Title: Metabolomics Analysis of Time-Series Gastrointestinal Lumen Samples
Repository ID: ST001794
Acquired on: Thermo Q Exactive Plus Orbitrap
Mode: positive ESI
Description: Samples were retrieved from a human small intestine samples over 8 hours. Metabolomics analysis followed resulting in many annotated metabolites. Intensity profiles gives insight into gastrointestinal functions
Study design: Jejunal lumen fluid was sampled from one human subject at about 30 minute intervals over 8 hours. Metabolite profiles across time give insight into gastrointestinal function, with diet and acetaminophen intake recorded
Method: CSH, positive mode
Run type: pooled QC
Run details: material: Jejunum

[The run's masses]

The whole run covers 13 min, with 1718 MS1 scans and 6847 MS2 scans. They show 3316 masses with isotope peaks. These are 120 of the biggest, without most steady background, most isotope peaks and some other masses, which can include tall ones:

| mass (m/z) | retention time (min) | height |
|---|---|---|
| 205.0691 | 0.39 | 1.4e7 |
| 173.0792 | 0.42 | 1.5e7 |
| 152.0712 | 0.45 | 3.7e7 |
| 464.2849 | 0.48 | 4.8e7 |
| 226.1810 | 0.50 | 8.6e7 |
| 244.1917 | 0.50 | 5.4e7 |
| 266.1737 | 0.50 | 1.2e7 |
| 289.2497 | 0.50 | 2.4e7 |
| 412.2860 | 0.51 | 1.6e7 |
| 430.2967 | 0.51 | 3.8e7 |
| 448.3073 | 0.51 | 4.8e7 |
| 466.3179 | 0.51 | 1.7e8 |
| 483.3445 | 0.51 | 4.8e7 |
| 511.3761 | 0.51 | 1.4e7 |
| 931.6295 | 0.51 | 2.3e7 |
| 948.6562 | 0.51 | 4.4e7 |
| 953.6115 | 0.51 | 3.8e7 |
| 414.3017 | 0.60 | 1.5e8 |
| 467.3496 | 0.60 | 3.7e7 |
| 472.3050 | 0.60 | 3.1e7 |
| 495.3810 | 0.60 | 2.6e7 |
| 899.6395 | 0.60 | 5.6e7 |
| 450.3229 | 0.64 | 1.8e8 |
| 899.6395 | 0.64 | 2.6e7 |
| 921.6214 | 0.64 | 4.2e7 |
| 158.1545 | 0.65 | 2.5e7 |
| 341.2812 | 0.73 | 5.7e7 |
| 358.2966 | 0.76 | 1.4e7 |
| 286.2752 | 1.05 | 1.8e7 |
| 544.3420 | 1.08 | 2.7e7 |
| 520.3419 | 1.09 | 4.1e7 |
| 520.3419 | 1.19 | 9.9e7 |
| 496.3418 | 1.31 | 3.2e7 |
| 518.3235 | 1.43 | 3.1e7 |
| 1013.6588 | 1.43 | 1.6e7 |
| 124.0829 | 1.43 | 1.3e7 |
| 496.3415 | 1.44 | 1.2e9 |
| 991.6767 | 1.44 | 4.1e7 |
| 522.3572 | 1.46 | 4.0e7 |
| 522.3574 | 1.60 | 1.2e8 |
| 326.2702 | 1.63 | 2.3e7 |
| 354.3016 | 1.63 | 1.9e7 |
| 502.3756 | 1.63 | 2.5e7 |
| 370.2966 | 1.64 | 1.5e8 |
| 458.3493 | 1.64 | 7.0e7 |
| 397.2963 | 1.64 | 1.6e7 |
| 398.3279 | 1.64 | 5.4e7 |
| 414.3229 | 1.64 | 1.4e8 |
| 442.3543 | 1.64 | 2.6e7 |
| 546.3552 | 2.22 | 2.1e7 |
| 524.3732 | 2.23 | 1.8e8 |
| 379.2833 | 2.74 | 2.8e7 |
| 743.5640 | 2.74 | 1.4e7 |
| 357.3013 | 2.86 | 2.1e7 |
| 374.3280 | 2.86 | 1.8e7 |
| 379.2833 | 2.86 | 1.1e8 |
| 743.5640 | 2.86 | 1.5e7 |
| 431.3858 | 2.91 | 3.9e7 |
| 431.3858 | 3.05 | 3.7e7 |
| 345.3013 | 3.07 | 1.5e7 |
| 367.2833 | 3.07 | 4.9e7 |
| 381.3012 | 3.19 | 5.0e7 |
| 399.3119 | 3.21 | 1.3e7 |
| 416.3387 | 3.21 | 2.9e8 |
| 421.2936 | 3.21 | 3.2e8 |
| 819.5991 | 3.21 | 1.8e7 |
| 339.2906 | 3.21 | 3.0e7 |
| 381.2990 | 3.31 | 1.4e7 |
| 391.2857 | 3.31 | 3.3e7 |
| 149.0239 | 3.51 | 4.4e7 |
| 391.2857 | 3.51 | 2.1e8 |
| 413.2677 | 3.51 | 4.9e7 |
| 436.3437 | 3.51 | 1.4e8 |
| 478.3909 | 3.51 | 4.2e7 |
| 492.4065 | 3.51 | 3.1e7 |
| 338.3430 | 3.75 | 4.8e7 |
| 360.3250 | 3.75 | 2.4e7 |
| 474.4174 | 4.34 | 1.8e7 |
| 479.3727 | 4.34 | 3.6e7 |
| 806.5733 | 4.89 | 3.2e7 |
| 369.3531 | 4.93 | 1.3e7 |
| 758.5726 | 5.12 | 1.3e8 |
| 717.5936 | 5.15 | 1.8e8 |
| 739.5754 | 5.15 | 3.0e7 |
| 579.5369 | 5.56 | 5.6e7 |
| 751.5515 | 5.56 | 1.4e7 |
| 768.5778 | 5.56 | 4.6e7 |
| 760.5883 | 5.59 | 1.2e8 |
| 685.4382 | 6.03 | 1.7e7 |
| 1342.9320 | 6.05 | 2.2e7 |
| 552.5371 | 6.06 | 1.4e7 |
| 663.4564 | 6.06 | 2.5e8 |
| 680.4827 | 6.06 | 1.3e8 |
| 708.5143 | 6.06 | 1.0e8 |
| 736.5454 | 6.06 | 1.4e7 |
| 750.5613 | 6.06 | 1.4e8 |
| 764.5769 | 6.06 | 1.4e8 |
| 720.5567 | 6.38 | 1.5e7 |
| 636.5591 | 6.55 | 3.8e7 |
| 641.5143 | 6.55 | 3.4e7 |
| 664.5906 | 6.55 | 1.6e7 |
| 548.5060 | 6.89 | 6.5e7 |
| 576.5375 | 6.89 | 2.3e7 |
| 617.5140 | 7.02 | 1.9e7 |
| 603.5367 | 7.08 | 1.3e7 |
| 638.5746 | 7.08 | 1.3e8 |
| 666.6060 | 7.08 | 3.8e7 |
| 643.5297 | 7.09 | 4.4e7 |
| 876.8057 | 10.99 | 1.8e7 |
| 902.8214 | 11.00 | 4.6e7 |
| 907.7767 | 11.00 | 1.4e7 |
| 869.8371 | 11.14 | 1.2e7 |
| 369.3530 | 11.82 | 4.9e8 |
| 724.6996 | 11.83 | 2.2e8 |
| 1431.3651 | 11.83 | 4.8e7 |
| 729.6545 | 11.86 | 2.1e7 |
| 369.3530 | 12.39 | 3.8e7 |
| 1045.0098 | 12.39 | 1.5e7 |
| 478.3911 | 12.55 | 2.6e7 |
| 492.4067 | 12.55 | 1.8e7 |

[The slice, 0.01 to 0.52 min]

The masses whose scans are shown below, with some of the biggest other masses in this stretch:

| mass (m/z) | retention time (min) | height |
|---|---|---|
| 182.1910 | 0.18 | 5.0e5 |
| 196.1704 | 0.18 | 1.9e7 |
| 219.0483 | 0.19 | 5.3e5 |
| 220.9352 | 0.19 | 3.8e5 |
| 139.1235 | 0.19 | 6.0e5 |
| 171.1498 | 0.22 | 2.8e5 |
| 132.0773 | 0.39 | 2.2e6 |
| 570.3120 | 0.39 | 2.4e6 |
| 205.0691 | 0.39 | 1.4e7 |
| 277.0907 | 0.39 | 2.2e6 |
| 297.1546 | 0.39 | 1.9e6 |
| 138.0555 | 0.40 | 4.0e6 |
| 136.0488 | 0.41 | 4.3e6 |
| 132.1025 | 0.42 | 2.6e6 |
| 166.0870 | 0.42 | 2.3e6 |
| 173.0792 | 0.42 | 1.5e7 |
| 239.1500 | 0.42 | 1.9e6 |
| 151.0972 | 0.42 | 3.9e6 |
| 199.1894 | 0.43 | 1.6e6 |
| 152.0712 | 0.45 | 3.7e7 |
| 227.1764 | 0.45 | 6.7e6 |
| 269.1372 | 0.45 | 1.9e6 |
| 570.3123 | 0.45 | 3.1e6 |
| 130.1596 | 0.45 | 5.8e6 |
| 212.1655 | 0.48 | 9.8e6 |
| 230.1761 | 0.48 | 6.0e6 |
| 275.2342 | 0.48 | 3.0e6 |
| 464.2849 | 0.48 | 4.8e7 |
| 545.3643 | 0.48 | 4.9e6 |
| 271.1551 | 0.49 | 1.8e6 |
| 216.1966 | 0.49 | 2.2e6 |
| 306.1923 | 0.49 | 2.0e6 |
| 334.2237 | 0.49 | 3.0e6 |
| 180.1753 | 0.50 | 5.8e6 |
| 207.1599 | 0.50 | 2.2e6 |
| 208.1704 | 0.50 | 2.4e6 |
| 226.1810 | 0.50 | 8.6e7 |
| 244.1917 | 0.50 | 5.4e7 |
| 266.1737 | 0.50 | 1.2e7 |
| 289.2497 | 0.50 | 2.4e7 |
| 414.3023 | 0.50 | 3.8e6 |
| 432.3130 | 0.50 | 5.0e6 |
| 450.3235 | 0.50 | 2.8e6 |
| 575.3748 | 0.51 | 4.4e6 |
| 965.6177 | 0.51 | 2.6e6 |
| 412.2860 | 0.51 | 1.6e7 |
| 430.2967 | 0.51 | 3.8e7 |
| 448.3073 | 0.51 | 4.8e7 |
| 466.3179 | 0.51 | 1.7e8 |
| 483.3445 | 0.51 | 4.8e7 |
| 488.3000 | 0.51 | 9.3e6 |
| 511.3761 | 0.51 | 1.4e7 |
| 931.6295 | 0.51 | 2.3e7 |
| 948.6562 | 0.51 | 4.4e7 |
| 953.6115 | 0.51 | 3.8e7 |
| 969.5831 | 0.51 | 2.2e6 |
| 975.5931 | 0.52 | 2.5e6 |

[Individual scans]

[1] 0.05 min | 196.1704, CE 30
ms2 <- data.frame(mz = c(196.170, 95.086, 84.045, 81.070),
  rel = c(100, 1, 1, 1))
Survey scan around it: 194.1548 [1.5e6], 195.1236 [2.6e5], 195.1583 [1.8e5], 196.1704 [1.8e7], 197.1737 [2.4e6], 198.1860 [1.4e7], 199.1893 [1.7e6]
Composition C12H22NO+; not identified further. Estimated probability 1.00.
Peak assignments: 81.070 C6H9+ (loss of C6H13NO); 84.045 C4H6NO+ (loss of C8H16); 95.086 C7H11+ (loss of C5H11NO); 196.170 C12H22NO+ precursor

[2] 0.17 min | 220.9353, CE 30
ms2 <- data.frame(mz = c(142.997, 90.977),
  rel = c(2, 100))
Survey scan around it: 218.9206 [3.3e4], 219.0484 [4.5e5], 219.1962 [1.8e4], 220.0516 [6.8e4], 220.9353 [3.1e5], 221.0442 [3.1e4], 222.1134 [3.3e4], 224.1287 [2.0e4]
Likely inorganic or metal-containing ion. Estimated probability 0.65.

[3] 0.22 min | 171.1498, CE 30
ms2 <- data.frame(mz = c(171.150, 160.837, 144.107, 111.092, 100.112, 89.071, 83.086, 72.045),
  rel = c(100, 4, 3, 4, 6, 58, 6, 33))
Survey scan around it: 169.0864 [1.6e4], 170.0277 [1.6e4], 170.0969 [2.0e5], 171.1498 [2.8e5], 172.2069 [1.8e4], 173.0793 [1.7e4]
Likely formula C9H18N2O ([M+H]+, ion C9H19N2O+). Estimated probability 0.90.
Peak assignments: 72.045 C3H6NO+ (loss of C6H13N); 83.086 C6H11+ (loss of C3H8N2O); 89.071 C3H9N2O+ (loss of C6H10); 100.112 C6H14N+ (loss of C3H5NO); 111.092 C6H11N2+ (loss of C3H8O); 171.150 C9H19N2O+ precursor
Candidates for C9H18N2O [M+H]+, with the chance of each: 3-Cyclohexyl-1,1-dimethylurea, CN(C)C(=O)NC1CCCCC1, p=14%; not listed, p=86%

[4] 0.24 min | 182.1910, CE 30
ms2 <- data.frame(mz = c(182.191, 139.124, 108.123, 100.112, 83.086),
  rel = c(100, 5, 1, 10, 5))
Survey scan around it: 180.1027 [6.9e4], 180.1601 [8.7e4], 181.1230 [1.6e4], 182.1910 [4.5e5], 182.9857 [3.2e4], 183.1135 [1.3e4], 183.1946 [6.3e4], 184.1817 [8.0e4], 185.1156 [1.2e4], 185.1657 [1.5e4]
Composition C12H24N+; not identified further. Estimated probability 1.00.
Peak assignments: 83.086 C6H11+ (loss of C6H13N); 100.112 C6H14N+ (loss of C6H10); 182.191 C12H24N+ precursor

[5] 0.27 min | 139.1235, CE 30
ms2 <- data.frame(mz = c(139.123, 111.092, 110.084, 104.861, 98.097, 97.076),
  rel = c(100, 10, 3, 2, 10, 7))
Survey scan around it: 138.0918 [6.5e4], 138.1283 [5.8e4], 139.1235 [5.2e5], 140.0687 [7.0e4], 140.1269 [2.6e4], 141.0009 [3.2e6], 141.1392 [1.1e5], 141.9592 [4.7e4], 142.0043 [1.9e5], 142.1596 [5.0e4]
Composition C8H15N2+; not identified further. Estimated probability 1.00.
Peak assignments: 97.076 C5H9N2+ (loss of C3H6); 98.097 C6H12N+ (loss of C2H3N); 111.092 C6H11N2+ (loss of C2H4); 139.123 C8H15N2+ precursor

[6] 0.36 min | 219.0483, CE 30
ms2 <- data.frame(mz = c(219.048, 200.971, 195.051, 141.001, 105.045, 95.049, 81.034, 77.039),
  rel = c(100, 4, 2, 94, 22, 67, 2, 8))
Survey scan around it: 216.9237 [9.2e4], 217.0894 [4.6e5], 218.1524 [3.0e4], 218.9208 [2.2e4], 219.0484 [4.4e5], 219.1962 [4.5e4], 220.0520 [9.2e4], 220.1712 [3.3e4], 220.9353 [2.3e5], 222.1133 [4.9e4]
[M+H]+ of C12H10O2S, probably Diphenylsulfone, O=S(=O)(c1ccccc1)c1ccccc1. Estimated probability 0.89. Likely class: Benzene and substituted derivatives.
Peak assignments: 77.039 C6H5+ phenyl; 95.049 C6H7O+ (loss of C6H4OS); 141.001 C6H5O2S+ (loss of C6H6); 219.048 C12H11O2S+ precursor
Candidates for C12H10O2S [M+H]+, with the chance of each: Diphenylsulfone, O=S(=O)(c1ccccc1)c1ccccc1, p=89%; not listed, p=11%

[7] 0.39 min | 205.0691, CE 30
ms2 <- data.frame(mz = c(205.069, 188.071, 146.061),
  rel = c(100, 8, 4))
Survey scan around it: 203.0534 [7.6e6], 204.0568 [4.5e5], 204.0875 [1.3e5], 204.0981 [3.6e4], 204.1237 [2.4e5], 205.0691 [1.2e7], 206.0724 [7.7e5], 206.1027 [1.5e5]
Tentative composition C6H14NaO6+.

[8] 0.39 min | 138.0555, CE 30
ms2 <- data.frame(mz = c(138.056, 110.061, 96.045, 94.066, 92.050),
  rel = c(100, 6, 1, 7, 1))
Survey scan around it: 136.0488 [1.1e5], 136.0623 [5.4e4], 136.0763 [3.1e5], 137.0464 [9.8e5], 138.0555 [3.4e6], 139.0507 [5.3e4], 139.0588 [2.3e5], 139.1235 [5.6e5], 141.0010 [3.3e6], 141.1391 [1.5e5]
Composition C7H8NO2+; not identified further. Estimated probability 1.00. Likely class: Pyridines and derivatives.
Peak assignments: 92.050 C6H6N+ (loss of CH2O2); 94.066 C6H8N+ (loss of CO2); 96.045 C5H6NO+ (loss of C2H2O); 110.061 C6H8NO+ (loss of CO); 138.056 C7H8NO2+ precursor

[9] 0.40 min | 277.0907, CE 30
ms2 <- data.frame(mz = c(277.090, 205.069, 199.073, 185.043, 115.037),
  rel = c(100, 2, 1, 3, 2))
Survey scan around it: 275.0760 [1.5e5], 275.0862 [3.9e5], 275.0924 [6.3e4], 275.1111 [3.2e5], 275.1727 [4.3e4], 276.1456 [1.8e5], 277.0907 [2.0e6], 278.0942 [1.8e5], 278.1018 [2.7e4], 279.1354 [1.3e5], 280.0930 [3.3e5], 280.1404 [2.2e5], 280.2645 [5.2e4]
Likely formula C9H18O8 ([M+Na]+, ion C9H18NaO8+). Estimated probability 0.98.
Peak assignments: 115.037 C3H8NaO3+ (loss of C6H10O5); 185.043 C6H10NaO5+ (loss of C3H8O3); 205.069 C6H14NaO6+ (loss of C3H4O2); 277.090 C9H18NaO8+ precursor
Candidates for C9H18O8 [M+Na]+, with the chance of each: OCC(O)COC1OC(CO)C(O)C(O)C1O, p=40%; 2-(alpha-galactosyl)glycerol, OCC(CO)OC1OC(CO)C(O)C(O)C1O, p=26%; 1-O-glyceryl beta-galactofuranoside, OCC(O)COC1OC(C(O)CO)C(O)C1O, p=4%; not listed, p=30%

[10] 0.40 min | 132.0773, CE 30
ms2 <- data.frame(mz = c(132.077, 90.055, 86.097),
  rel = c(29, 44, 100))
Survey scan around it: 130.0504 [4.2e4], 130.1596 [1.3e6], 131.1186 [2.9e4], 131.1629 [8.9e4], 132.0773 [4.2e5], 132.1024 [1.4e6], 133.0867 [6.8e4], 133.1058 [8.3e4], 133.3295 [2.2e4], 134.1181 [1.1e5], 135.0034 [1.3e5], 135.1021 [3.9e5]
Composition C4H10N3O2+; not identified further. Some main peaks are unassigned, so the spectrum may be mixed. The spectrum may be mixed.

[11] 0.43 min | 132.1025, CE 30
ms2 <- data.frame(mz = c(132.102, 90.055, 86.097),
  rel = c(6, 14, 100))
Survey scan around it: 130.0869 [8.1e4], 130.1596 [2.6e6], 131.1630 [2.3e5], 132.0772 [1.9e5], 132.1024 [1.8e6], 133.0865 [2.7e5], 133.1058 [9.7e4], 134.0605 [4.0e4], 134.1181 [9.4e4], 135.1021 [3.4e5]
[M+H]+ of C6H13NO2; a weak lead is Leucine, CC(C)CC(N)C(=O)O or something close to it. Estimated probability 0.55. Likely class: Carboxylic acids and derivatives.
Peak assignments: 86.097 C5H12N+ (loss of CH2O2); 90.055 C3H8NO2+ (loss of C3H6); 132.102 C6H14NO2+ precursor

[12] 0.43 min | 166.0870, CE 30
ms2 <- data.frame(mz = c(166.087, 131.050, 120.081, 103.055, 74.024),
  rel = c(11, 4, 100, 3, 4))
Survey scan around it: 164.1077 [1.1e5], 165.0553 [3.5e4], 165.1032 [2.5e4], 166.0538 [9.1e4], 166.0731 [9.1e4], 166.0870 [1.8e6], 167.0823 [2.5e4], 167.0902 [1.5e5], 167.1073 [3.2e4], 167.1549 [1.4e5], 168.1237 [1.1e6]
[M+H]+ of Phenylalanine (C9H11NO2); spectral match. NC(Cc1ccccc1)C(=O)O. Compound class: Carboxylic acids and derivatives.
Peak assignments: 103.055 C8H7+ (loss of CH5NO2); 120.081 C8H10N+ (loss of CH2O2); 131.050 C9H7O+ (loss of H2O + NH3); 166.087 C9H12NO2+ precursor

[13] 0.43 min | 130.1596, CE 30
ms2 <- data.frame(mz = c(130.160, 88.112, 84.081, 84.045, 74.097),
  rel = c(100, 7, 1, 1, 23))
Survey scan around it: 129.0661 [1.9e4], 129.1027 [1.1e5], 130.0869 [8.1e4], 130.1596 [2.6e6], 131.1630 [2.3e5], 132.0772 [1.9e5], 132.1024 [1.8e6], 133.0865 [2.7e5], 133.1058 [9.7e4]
Composition C8H20N+; not identified further. Estimated probability 1.00. Likely class: Organonitrogen compounds.
Peak assignments: 74.097 C4H12N+ (loss of C4H8); 88.112 C5H14N+ (loss of C3H6); 130.160 C8H20N+ precursor

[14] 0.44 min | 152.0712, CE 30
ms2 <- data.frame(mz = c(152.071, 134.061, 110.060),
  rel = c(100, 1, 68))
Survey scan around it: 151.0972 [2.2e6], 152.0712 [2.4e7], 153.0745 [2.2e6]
Best structure, with high confidence: Acetaminophen, CC(=O)Nc1ccc(O)cc1 (C8H9NO2, [M+H]+). Estimated probability 0.92.
Peak assignments: 110.060 C6H8NO+ (loss of C2H2O); 152.071 C8H10NO2+ precursor
Candidates for C8H9NO2 [M+H]+, with the chance of each: Acetaminophen, CC(=O)Nc1ccc(O)cc1, p=92%; not listed, p=8%

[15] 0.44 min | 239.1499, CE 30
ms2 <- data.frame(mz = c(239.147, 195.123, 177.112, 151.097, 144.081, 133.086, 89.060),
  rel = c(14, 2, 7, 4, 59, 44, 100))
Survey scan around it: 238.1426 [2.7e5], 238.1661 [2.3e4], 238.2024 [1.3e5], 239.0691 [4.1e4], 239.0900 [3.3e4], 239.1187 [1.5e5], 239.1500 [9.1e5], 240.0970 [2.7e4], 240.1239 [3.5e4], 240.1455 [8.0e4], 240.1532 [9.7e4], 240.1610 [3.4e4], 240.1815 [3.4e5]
[M+H]+ of C10H22O6, probably pentaethylene glycol, OCCOCCOCCOCCOCCO. Estimated probability 0.87. Likely class: Organooxygen compounds.
Peak assignments: 89.060 C4H9O2+ (loss of C6H14O4); 133.086 C6H13O3+ (loss of C4H10O3); 177.112 C8H17O4+ (loss of C2H6O2); 239.147 C10H23O6+ precursor
Candidates for C10H22O6 [M+H]+, with the chance of each: pentaethylene glycol, OCCOCCOCCOCCOCCO, p=87%; not listed, p=13%

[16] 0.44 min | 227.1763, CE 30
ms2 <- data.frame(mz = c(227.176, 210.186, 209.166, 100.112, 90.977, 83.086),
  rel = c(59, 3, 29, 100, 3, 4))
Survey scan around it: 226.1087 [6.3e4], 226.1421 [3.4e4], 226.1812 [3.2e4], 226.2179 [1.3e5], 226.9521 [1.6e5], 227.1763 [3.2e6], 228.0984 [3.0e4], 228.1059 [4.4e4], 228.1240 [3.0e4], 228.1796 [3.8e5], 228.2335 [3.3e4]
[M+H]+ of C12H22N2O2; best candidate, uncertain: 1,8-diazacyclotetradecane-2,7-dione, O=C1CCCCC(=O)NCCCCCCN1. Estimated probability 0.65.
Peak assignments: 83.086 C6H11+ (loss of C6H12N2O2); 100.112 C6H14N+ (loss of C6H9NO2); 209.166 C12H21N2O+ (loss of H2O); 227.176 C12H23N2O2+ precursor
Candidates for C12H22N2O2 [M+H]+, with the chance of each: 1,8-diazacyclotetradecane-2,7-dione, O=C1CCCCC(=O)NCCCCCCN1, p=65%; not listed, p=35%

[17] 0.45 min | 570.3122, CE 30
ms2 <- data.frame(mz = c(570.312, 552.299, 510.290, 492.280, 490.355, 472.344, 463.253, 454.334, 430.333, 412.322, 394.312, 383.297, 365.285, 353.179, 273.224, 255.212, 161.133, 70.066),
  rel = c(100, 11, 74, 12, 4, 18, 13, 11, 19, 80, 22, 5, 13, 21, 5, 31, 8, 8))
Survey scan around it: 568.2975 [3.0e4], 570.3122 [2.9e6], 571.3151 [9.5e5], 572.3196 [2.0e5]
Likely formula C29H47NO8S ([M+H]+, ion C29H48NO8S+). Estimated probability 0.96. Likely class: Steroids and steroid derivatives.
Peak assignments: 70.066 C4H8N+; 161.133 C12H17+; 255.212 C19H27+; 353.179 C19H29O4S+; 365.285 C26H37O+; 383.297 C26H39O2+ (loss of C3H9NO6S); 394.312 C27H40NO+; 412.322 C27H42NO2+ (loss of C2H6O6S); 430.333 C27H44NO3+ (loss of C2H4O5S); 463.253 C26H39O5S+ (loss of C3H9NO3); 472.344 C29H46NO4+ (loss of H2O4S); 490.355 C29H48NO5+ (loss of SO3); 492.280 C27H42NO5S+ (loss of C2H6O3); 510.290 C27H44NO6S+ (loss of C2H4O2); 570.312 C29H48NO8S+ precursor

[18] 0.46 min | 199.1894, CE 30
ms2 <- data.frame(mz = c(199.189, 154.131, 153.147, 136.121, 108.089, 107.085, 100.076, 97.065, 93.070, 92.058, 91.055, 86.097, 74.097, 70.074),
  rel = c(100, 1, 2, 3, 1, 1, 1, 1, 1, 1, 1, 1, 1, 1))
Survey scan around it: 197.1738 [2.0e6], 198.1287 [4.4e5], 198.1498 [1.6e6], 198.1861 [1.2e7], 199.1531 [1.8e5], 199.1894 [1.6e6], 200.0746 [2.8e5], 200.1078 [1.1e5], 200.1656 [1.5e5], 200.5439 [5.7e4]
Precursor loses C2H7N to 154.131, C2H6O to 153.147. Small ions: 74.097 C4H12N+.

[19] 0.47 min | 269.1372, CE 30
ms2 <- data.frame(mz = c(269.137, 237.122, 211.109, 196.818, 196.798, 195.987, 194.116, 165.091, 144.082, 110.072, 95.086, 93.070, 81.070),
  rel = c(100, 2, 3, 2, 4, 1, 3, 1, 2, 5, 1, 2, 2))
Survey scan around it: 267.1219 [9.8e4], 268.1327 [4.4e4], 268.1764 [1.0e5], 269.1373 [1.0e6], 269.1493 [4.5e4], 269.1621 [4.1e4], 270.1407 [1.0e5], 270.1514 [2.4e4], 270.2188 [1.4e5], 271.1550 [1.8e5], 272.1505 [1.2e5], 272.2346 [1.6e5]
Small ions: 110.072 C5H8N3+, 95.086 C7H11+, 93.070 C7H9+, 81.070 C6H9+. Often a marker: 110.072 (histidine immonium); isomers are possible.

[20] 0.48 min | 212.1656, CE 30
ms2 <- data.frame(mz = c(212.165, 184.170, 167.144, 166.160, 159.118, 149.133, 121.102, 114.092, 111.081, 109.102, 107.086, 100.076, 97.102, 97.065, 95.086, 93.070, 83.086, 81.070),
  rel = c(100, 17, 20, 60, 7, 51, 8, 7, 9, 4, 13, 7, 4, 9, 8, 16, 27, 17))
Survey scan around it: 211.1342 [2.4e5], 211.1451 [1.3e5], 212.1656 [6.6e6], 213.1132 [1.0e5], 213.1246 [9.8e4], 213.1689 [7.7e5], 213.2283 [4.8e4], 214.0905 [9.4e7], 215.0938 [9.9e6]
Composition C12H22NO2+; not identified further. Estimated probability 1.00.
Peak assignments: 81.070 C6H9+ (loss of C6H13NO2); 83.086 C6H11+ (loss of C6H11NO2); 93.070 C7H9+ (loss of C5H13NO2); 95.086 C7H11+ (loss of C5H11NO2); 97.065 C6H9O+ (loss of C6H13NO); 97.102 C7H13+ (loss of C5H9NO2); 100.076 C5H10NO+ (loss of C7H12O); 107.086 C8H11+ (loss of C4H11NO2); 109.102 C8H13+ (loss of C4H9NO2); 111.081 C7H11O+ (loss of C5H11NO); 114.092 C6H12NO+ (loss of C6H10O); 121.102 C9H13+ (loss of C3H9NO2); 149.133 C11H17+ (loss of CH5NO2); 159.118 C12H15+ (loss of 2 H2O + NH3); 166.160 C11H20N+ (loss of CH2O2); 167.144 C11H19O+ (loss of CH3NO); 184.170 C11H22NO+ (loss of CO); 212.165 C12H22NO2+ precursor

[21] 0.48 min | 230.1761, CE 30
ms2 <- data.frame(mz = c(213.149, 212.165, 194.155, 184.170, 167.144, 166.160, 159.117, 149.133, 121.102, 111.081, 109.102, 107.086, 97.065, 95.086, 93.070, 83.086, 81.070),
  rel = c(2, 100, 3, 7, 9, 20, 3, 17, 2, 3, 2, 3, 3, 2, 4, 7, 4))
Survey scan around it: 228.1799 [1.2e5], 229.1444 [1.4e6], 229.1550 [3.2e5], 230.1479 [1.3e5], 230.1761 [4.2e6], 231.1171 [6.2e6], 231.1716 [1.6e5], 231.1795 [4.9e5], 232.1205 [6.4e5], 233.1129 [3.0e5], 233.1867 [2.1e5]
Likely formula C12H23NO3 ([M+H]+, ion C12H24NO3+). Estimated probability 0.98. Likely class: Fatty Acyls.
Peak assignments: 81.070 C6H9+ (loss of C6H15NO3); 83.086 C6H11+ (loss of C6H13NO3); 149.133 C11H17+; 166.160 C11H20N+ (loss of CH2O2 + H2O); 167.144 C11H19O+ (loss of CH5NO2); 184.170 C11H22NO+ (loss of CH2O2); 212.165 C12H22NO2+ (loss of H2O)
Candidates for C12H23NO3 [M+H]+, with the chance of each: 12-amino-12-oxododecanoic acid, NC(=O)CCCCCCCCCCC(=O)O (in silico), p=21%; not listed, p=79%

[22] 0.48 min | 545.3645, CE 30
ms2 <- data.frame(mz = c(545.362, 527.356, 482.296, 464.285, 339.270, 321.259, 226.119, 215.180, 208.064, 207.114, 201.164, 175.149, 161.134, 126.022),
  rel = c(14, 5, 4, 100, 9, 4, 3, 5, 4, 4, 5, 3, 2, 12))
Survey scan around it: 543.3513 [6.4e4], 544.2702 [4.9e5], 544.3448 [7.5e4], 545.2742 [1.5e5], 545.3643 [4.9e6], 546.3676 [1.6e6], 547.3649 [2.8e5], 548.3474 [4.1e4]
[M+NH4]+ of C28H49NO6S; a weak lead is CCOC1CCC2(C)C(C1)CC(O)C1C2CCC2(C)C(C(C)CCC(=O)NCCS(=O)(=O)O)CCC12 or something close to it. Estimated probability 0.51. Likely class: Steroids and steroid derivatives.
Peak assignments: 126.022 C2H8NO3S+; 201.164 C15H21+; 208.064 C7H14NO4S+; 215.180 C16H23+; 464.285 C26H42NO4S+; 545.362 C28H53N2O6S+ precursor
Candidates for C28H49NO6S [M+NH4]+, with the chance of each: CCOC1CCC2(C)C(C1)CC(O)C1C2CCC2(C)C(C(C)CCC(=O)NCCS(=O)(=O)O)CCC12, p=38%; CCOC1CC2CC(O)CCC2(C)C2CCC3(C)C(C(C)CCC(=O)NCCS(=O)(=O)O)CCC3C12, p=25%; COC1CCC2(C)C(C1)CC(OC)C1C2CCC2(C)C(C(C)CCC(=O)NCCS(=O)(=O)O)CCC12, p=8%; not listed, p=29%

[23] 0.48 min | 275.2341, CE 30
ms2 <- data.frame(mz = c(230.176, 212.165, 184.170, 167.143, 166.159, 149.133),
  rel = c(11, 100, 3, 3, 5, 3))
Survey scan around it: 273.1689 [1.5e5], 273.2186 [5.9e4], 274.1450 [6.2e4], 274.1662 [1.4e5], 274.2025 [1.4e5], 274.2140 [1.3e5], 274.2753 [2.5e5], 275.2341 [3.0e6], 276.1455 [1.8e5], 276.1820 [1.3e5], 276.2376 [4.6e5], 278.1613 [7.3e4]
Likely formula C14H27NO3 ([M+NH4]+, ion C14H31N2O3+). Estimated probability 0.76.
Peak assignments: 166.159 C11H20N+; 212.165 C12H22NO2+; 230.176 C12H24NO3+ (loss of C2H7N)
Candidates for C14H27NO3 [M+NH4]+, with the chance of each: 12-(dimethylamino)-12-oxododecanoic acid, CN(C)C(=O)CCCCCCCCCCC(=O)O, p=25%; 12-(ethylamino)-12-oxododecanoic acid, CCNC(=O)CCCCCCCCCCC(=O)O, p=21%; N-Lauroylglycine, CCCCCCCCCCCC(=O)NCC(=O)O, p=3%; not listed, p=51%

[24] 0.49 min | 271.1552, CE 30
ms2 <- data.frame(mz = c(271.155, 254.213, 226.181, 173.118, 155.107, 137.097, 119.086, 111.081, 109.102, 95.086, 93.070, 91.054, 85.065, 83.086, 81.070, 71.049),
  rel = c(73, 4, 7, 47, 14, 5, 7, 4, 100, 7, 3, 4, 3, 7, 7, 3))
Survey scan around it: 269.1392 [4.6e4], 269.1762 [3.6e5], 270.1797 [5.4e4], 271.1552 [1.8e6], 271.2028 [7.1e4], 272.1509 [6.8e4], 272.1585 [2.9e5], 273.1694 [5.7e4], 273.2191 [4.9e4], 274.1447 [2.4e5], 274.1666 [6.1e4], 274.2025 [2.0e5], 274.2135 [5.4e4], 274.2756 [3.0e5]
Likely formula C14H22O5 ([M+H]+, ion C14H23O5+). Estimated probability 0.77. Likely class: Fatty Acyls.
Peak assignments: 81.070 C6H9+ (loss of C8H14O5); 83.086 C6H11+ (loss of C8H12O5); 95.086 C7H11+ (loss of C7H12O5); 109.102 C8H13+ (loss of C6H10O5); 111.081 C7H11O+ (loss of C7H12O4); 119.086 C9H11+ (loss of C5H12O5); 137.097 C9H13O+ (loss of C5H10O4); 155.107 C9H15O2+ (loss of C5H8O3); 173.118 C9H17O3+ (loss of C5H6O2); 271.155 C14H23O5+ precursor

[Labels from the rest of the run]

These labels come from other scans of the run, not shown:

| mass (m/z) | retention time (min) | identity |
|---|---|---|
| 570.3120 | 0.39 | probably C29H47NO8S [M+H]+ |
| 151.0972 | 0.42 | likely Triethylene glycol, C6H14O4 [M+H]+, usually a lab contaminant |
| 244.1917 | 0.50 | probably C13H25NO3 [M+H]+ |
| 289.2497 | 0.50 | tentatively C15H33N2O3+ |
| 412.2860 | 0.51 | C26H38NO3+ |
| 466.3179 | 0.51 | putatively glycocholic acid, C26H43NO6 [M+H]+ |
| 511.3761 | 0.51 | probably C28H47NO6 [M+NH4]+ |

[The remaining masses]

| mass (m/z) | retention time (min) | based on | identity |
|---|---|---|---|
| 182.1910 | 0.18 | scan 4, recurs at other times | C12H24N+ (perhaps background, or a peak's tail) |
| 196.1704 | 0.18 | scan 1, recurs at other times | C12H22NO+ (perhaps background, or a peak's tail) |
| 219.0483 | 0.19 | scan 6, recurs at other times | likely Diphenylsulfone, C12H10O2S [M+H]+, usually a lab contaminant (perhaps background, or a peak's tail) |
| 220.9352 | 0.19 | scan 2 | probably an inorganic or metal-containing ion |
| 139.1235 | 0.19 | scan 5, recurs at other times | C8H15N2+ (perhaps background, or a peak's tail) |
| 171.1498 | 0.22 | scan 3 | probably C9H18N2O [M+H]+ |
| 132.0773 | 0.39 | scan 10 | probably C4H10N3O2+ (the spectrum may be mixed) |
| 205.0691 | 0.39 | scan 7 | tentatively C6H14NaO6+ |
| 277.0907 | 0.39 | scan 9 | probably C9H18O8 [M+Na]+ |
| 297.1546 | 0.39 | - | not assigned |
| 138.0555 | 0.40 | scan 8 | C7H8NO2+ |
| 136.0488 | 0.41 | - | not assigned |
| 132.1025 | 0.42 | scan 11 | tentatively Leucine or an isomer, C6H13NO2 [M+H]+ |
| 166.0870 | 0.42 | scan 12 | putatively Phenylalanine, C9H11NO2 [M+H]+ |
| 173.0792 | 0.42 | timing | probably [M+Na]+ of the molecule that gives 151.0972 (likely Triethylene glycol), usually a lab contaminant |
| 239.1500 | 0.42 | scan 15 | likely pentaethylene glycol, C10H22O6 [M+H]+, usually a lab contaminant |
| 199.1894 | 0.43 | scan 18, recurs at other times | not assigned (perhaps background, or a peak's tail) |
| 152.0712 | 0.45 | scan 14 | Acetaminophen, C8H9NO2 [M+H]+ |
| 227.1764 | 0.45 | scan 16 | tentatively 1,8-diazacyclotetradecane-2,7-dione, C12H22N2O2 [M+H]+, usually a lab contaminant |
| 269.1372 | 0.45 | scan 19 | not assigned |
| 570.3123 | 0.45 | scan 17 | probably C29H47NO8S [M+H]+ |
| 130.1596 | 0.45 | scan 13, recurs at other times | C8H20N+ (perhaps background, or a peak's tail) |
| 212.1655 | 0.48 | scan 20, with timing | probably [M+H-H2O]+ of the molecule that gives 230.1761 (C12H23NO3) |
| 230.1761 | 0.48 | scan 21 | probably C12H23NO3 [M+H]+ |
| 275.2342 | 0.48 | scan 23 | probably C14H27NO3 [M+NH4]+ |
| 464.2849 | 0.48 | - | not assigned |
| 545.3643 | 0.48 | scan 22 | tentatively CCOC1CCC2(C)C(C1)CC(O)C1C2CCC2(C)C(C(C)CCC(=O)NCCS(=O)(=O)O)CCC12 or an isomer, C28H49NO6S [M+NH4]+ |
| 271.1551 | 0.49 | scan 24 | probably C14H22O5 [M+H]+ |
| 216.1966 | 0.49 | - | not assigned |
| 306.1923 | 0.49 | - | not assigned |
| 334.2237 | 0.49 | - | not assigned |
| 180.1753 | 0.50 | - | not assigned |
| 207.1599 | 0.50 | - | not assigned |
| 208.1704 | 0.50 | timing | probably [M+H-2H2O]+ of the molecule that gives 244.1917 (C13H25NO3) |
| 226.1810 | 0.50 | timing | probably [M+H-H2O]+ of the molecule that gives 244.1917 (C13H25NO3) |
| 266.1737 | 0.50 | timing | probably [M+Na]+ of the molecule that gives 244.1917 (C13H25NO3) |
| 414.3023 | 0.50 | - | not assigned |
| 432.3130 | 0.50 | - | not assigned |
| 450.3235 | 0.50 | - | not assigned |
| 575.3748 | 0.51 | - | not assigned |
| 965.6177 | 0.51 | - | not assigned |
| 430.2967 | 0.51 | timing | probably [M+H-2H2O]+ of the molecule that gives 466.3179 (putatively glycocholic acid) |
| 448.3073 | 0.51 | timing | probably [M+H-H2O]+ of the molecule that gives 466.3179 (putatively glycocholic acid) |
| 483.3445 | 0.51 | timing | probably [M+NH4]+ of the molecule that gives 466.3179 (putatively glycocholic acid) |
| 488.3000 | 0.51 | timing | probably [M+Na]+ of the molecule that gives 466.3179 (putatively glycocholic acid) |
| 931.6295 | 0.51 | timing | probably [2M+H]+ of the molecule that gives 466.3179 (putatively glycocholic acid) |
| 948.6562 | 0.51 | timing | probably [2M+NH4]+ of the molecule that gives 466.3179 (putatively glycocholic acid) |
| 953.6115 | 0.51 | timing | probably [2M+Na]+ of the molecule that gives 466.3179 (putatively glycocholic acid) |
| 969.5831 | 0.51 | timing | probably [2M+K]+ of the molecule that gives 466.3179 (putatively glycocholic acid) |
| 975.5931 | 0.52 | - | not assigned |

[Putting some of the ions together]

- At 0.42 min, 2 masses probably come from one molecule, likely Triethylene glycol (C6H14O4), usually a lab contaminant: 151.0972 [M+H]+ and 173.0792 [M+Na]+.
- At 0.48 min, 2 masses probably come from one molecule, C12H23NO3: 230.1761 [M+H]+ and 212.1655 [M+H-H2O]+.
- At 0.50 min, 4 masses probably come from one molecule, C13H25NO3: 244.1917 [M+H]+, 266.1737 [M+Na]+, 226.1810 [M+H-H2O]+ and 208.1704 [M+H-2H2O]+.
- At 0.51 min, 9 masses probably come from one molecule, putatively glycocholic acid (C26H43NO6): 466.3179 [M+H]+, 488.3000 [M+Na]+, 483.3445 [M+NH4]+, 448.3073 [M+H-H2O]+, 430.2967 [M+H-2H2O]+, 931.6295 [2M+H]+, 953.6115 [2M+Na]+, 948.6562 [2M+NH4]+ and 969.5831 [2M+K]+.